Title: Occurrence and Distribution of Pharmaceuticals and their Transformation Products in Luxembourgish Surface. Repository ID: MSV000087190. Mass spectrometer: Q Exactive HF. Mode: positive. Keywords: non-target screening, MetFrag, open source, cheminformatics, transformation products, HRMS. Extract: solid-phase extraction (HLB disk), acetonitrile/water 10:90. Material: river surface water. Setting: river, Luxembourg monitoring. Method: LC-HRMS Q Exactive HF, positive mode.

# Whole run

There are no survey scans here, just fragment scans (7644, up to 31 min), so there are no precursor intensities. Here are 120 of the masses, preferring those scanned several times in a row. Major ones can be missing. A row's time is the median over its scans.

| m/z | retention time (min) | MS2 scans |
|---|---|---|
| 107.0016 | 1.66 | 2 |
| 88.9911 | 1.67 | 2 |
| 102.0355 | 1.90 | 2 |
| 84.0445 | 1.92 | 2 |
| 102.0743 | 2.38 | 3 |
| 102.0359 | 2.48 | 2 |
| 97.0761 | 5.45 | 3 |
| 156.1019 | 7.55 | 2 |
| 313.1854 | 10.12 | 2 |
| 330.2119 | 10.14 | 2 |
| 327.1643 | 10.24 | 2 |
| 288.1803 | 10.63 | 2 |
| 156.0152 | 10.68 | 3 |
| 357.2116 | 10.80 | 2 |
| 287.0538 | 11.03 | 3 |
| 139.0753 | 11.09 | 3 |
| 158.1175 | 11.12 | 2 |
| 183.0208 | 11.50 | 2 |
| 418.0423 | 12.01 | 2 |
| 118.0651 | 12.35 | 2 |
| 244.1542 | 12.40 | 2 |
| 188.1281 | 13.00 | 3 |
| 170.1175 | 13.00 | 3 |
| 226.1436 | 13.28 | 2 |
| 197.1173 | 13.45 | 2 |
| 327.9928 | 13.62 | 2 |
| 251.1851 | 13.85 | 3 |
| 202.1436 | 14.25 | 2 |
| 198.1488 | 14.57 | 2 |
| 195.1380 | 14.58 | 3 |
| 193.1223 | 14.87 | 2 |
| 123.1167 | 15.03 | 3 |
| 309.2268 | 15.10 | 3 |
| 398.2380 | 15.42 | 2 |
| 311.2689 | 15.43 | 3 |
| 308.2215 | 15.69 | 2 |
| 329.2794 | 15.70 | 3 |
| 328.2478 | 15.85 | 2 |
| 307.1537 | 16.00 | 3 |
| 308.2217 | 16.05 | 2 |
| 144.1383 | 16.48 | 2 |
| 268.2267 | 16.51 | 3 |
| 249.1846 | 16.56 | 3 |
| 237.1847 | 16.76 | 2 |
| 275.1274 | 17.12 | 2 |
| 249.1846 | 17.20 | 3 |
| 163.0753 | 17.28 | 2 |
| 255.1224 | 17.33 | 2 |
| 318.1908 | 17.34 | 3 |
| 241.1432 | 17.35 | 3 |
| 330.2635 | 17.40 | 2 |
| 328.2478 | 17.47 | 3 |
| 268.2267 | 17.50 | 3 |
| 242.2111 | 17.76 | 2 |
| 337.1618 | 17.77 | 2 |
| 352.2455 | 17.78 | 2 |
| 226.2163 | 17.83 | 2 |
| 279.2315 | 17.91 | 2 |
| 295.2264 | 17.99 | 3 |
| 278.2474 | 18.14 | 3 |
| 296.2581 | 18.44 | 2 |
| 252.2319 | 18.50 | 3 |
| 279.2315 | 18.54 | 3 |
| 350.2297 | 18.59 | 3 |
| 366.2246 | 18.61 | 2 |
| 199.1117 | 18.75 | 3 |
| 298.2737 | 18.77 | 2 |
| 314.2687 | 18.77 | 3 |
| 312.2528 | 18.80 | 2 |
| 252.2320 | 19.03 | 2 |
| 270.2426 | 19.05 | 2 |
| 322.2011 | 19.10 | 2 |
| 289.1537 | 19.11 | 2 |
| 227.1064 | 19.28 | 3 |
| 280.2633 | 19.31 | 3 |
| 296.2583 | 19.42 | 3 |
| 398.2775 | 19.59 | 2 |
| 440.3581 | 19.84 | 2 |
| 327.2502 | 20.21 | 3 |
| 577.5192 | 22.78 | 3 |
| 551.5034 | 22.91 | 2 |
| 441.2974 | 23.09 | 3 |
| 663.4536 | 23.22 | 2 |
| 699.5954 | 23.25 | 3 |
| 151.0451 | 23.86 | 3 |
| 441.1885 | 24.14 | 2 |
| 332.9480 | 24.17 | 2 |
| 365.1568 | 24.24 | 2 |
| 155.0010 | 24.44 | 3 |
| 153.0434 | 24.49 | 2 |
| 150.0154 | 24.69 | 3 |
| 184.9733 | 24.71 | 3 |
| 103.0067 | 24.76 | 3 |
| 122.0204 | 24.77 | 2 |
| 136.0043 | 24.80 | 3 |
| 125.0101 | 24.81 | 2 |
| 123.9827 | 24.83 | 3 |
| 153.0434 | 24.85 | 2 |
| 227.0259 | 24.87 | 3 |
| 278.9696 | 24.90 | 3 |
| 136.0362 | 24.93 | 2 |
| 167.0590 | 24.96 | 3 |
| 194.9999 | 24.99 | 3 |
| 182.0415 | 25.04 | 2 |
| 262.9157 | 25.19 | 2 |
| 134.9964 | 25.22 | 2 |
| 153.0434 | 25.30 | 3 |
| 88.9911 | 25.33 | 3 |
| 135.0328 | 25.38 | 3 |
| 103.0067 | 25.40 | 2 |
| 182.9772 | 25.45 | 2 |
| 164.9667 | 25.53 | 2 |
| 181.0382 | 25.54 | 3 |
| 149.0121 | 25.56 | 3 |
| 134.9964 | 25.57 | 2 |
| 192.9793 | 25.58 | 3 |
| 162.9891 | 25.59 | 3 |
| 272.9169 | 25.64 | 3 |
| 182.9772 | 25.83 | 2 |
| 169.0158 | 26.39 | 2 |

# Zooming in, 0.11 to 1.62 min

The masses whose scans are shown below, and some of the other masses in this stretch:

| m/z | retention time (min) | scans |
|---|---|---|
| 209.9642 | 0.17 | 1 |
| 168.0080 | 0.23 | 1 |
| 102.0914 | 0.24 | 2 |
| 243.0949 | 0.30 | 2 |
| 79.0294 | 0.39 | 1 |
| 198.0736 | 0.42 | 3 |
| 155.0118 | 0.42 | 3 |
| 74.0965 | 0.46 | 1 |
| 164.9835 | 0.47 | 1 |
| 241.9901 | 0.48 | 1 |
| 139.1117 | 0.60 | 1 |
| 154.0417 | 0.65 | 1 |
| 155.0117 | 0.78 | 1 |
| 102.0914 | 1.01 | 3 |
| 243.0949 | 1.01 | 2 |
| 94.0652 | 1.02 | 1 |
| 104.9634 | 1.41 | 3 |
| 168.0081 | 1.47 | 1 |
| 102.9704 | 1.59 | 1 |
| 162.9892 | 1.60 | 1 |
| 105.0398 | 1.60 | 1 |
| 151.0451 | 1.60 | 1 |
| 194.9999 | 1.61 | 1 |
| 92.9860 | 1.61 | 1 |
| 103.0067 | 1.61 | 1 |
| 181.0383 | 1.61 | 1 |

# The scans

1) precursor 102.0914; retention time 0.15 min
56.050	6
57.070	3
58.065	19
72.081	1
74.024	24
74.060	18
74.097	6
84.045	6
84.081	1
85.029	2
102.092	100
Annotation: The ion is C5H12NO+.
Peak formulas, by exact mass:
m/z 102.092 C5H12NO+ precursor
m/z 84.081 C5H10N+ (H2O lost)
m/z 74.097 C4H12N+ (CO lost)
m/z 74.060 C3H8NO+ (C2H4 lost)
m/z 72.081 C4H10N+ (CH2O lost)
m/z 58.065 C3H8N+ (C2H4O lost)
m/z 57.070 C4H9+ (CH3NO lost)
m/z 56.050 C3H6N+ (C2H6O lost)

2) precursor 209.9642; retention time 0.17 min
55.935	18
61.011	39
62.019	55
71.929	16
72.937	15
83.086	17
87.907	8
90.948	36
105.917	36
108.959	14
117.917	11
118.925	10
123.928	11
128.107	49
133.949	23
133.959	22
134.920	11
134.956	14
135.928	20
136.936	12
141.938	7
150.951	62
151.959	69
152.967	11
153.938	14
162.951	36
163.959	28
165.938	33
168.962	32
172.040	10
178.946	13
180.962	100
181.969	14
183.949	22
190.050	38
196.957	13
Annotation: Likely inorganic or metal-containing ion.

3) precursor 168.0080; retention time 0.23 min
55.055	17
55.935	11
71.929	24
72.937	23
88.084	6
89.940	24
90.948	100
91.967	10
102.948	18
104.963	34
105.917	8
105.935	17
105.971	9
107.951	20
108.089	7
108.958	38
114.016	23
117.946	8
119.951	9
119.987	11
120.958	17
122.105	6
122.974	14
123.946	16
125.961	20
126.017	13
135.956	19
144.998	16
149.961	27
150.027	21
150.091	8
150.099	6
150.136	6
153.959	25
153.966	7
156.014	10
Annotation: Likely inorganic or metal-containing ion.

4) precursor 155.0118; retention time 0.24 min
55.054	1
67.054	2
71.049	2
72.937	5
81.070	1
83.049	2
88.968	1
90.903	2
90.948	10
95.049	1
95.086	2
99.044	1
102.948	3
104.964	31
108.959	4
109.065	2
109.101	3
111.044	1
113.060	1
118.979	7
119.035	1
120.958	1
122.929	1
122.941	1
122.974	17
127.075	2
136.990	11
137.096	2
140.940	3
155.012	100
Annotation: Likely iron adduct ion: FeCH11N2O3+.

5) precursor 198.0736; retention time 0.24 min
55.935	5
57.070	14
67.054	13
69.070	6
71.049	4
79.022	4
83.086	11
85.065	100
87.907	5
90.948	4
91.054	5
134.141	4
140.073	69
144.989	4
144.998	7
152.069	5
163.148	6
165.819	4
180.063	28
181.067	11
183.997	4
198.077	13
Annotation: Tentative composition C9H12NO4+.
Peak formulas, by exact mass:
m/z 198.077 C9H12NO4+ precursor
m/z 91.054 C7H7+ (C2H5NO4 lost)
m/z 85.065 C5H9O+ (C4H3NO3 lost)
m/z 83.086 C6H11+ (C3HNO4 lost)
m/z 71.049 C4H7O+ (C5H5NO3 lost)
m/z 69.070 C5H9+ (C4H3NO4 lost)
m/z 67.054 C5H7+ (C4H5NO4 lost)
m/z 57.070 C4H9+ (C5H3NO4 lost)

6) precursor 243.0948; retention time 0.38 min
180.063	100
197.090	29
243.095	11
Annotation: Tentatively N(6)-trifluoroacetyl-lysine, NC(CCCCNC(=O)C(F)(F)F)C(=O)O (C8H13F3N2O3, [M+H]+). Likely class: Carboxylic acids and derivatives.
Peak formulas, by exact mass:
m/z 243.095 C8H14F3N2O3+ precursor
m/z 197.090 C7H12F3N2O+ (CH2O2 lost)
m/z 180.063 C7H9F3NO+ (CH5NO2 lost)
Candidates for C8H13F3N2O3 [M+H]+, with the chance of each:
N(6)-trifluoroacetyl-lysine, NC(CCCCNC(=O)C(F)(F)F)C(=O)O, p=0.64
something else, p=0.36

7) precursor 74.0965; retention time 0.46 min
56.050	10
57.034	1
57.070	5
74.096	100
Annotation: Tentative composition C4H12N+.

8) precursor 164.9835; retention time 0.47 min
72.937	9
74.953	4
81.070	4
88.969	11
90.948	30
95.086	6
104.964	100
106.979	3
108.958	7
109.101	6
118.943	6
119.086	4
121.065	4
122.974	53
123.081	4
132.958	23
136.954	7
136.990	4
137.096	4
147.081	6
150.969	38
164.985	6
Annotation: Likely iron adduct ion: FeC3H9O4+.

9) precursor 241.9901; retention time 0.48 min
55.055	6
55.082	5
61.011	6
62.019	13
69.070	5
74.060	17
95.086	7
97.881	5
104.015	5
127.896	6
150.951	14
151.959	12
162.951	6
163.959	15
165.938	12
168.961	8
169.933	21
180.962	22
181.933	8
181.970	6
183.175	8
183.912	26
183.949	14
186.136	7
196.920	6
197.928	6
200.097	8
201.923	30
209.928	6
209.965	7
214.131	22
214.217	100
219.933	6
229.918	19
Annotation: No confident formula. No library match.

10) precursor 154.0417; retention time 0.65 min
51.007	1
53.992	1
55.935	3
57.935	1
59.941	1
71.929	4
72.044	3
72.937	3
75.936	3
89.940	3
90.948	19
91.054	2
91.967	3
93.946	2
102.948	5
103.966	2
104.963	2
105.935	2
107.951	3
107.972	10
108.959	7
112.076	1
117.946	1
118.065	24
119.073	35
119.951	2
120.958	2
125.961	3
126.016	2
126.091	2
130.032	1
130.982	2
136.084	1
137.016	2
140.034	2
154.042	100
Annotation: Likely formula C8H8ClN ([M+H]+, ion C8H9ClN+).
Peak formulas, by exact mass:
m/z 154.042 C8H9ClN+ precursor
m/z 137.016 C8H6Cl+ (NH3 lost)
m/z 119.073 C8H9N+•
m/z 118.065 C8H8N+ (HCl lost)
m/z 91.054 C7H7+ (CH2ClN lost)

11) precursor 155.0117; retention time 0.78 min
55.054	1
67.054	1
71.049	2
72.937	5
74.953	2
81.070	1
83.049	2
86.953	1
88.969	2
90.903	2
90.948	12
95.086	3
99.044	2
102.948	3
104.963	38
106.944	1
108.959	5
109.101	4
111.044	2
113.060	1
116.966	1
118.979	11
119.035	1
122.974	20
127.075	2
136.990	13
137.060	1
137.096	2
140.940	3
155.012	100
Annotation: Likely iron adduct ion: FeCH11N2O3+.

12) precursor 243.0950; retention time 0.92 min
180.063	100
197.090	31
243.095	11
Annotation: Tentatively N(6)-trifluoroacetyl-lysine, NC(CCCCNC(=O)C(F)(F)F)C(=O)O (C8H13F3N2O3, [M+H]+). Likely class: Carboxylic acids and derivatives.
Peak formulas, by exact mass:
m/z 243.095 C8H14F3N2O3+ precursor
m/z 197.090 C7H12F3N2O+ (CH2O2 lost)
m/z 180.063 C7H9F3NO+ (CH5NO2 lost)
Candidates for C8H13F3N2O3 [M+H]+, with the chance of each:
N(6)-trifluoroacetyl-lysine, NC(CCCCNC(=O)C(F)(F)F)C(=O)O, p=0.64
something else, p=0.36

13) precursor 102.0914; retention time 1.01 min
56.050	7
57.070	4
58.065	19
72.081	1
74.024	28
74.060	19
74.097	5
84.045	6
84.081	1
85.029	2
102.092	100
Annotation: The ion is C5H12NO+.
Peak formulas, by exact mass:
m/z 102.092 C5H12NO+ precursor
m/z 84.081 C5H10N+ (H2O lost)
m/z 74.097 C4H12N+ (CO lost)
m/z 74.060 C3H8NO+ (C2H4 lost)
m/z 72.081 C4H10N+ (CH2O lost)
m/z 58.065 C3H8N+ (C2H4O lost)
m/z 57.070 C4H9+ (CH3NO lost)
m/z 56.050 C3H6N+ (C2H6O lost)

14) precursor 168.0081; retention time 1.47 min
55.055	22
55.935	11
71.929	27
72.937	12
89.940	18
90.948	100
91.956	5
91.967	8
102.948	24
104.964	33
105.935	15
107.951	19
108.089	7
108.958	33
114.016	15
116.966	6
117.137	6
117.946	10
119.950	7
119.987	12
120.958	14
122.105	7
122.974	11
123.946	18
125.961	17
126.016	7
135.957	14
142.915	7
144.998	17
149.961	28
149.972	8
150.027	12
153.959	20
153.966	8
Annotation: Likely inorganic or metal-containing ion.

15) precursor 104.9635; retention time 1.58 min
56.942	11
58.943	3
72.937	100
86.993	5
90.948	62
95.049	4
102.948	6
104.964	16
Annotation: Likely inorganic or metal-containing ion.

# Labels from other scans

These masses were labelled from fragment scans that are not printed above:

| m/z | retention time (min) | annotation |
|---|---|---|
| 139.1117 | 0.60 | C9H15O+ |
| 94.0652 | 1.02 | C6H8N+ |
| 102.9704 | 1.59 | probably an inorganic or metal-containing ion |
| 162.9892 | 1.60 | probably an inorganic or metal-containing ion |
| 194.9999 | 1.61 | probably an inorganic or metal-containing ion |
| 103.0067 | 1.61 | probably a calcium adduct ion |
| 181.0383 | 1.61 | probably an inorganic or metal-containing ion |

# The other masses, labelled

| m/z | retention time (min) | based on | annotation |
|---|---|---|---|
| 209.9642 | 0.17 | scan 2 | probably an inorganic or metal-containing ion |
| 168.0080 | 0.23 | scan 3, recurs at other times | probably an inorganic or metal-containing ion (perhaps background, or a peak's tail) |
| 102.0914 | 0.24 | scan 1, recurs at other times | C5H12NO+ (perhaps background, or a peak's tail) |
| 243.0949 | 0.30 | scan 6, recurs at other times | tentatively N(6)-trifluoroacetyl-lysine, C8H13F3N2O3 [M+H]+ (perhaps background, or a peak's tail) |
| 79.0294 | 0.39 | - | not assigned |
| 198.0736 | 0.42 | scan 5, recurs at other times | tentatively C9H12NO4+ (perhaps background, or a peak's tail) |
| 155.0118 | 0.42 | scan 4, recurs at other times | probably an iron adduct ion (perhaps background, or a peak's tail) |
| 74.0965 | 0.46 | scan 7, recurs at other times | tentatively C4H12N+ (perhaps background, or a peak's tail) |
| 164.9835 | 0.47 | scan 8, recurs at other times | probably an iron adduct ion (perhaps background, or a peak's tail) |
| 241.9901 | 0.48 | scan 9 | not assigned |
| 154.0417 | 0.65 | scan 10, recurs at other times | probably C8H8ClN [M+H]+ (perhaps background, or a peak's tail) |
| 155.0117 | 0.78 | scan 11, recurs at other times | probably an iron adduct ion (perhaps background, or a peak's tail) |
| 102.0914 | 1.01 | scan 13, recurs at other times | C5H12NO+ (perhaps background, or a peak's tail) |
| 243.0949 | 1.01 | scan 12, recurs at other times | tentatively N(6)-trifluoroacetyl-lysine, C8H13F3N2O3 [M+H]+ (perhaps background, or a peak's tail) |
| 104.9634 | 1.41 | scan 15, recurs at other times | probably an inorganic or metal-containing ion (perhaps background, or a peak's tail) |
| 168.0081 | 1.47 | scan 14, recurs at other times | probably an inorganic or metal-containing ion (perhaps background, or a peak's tail) |
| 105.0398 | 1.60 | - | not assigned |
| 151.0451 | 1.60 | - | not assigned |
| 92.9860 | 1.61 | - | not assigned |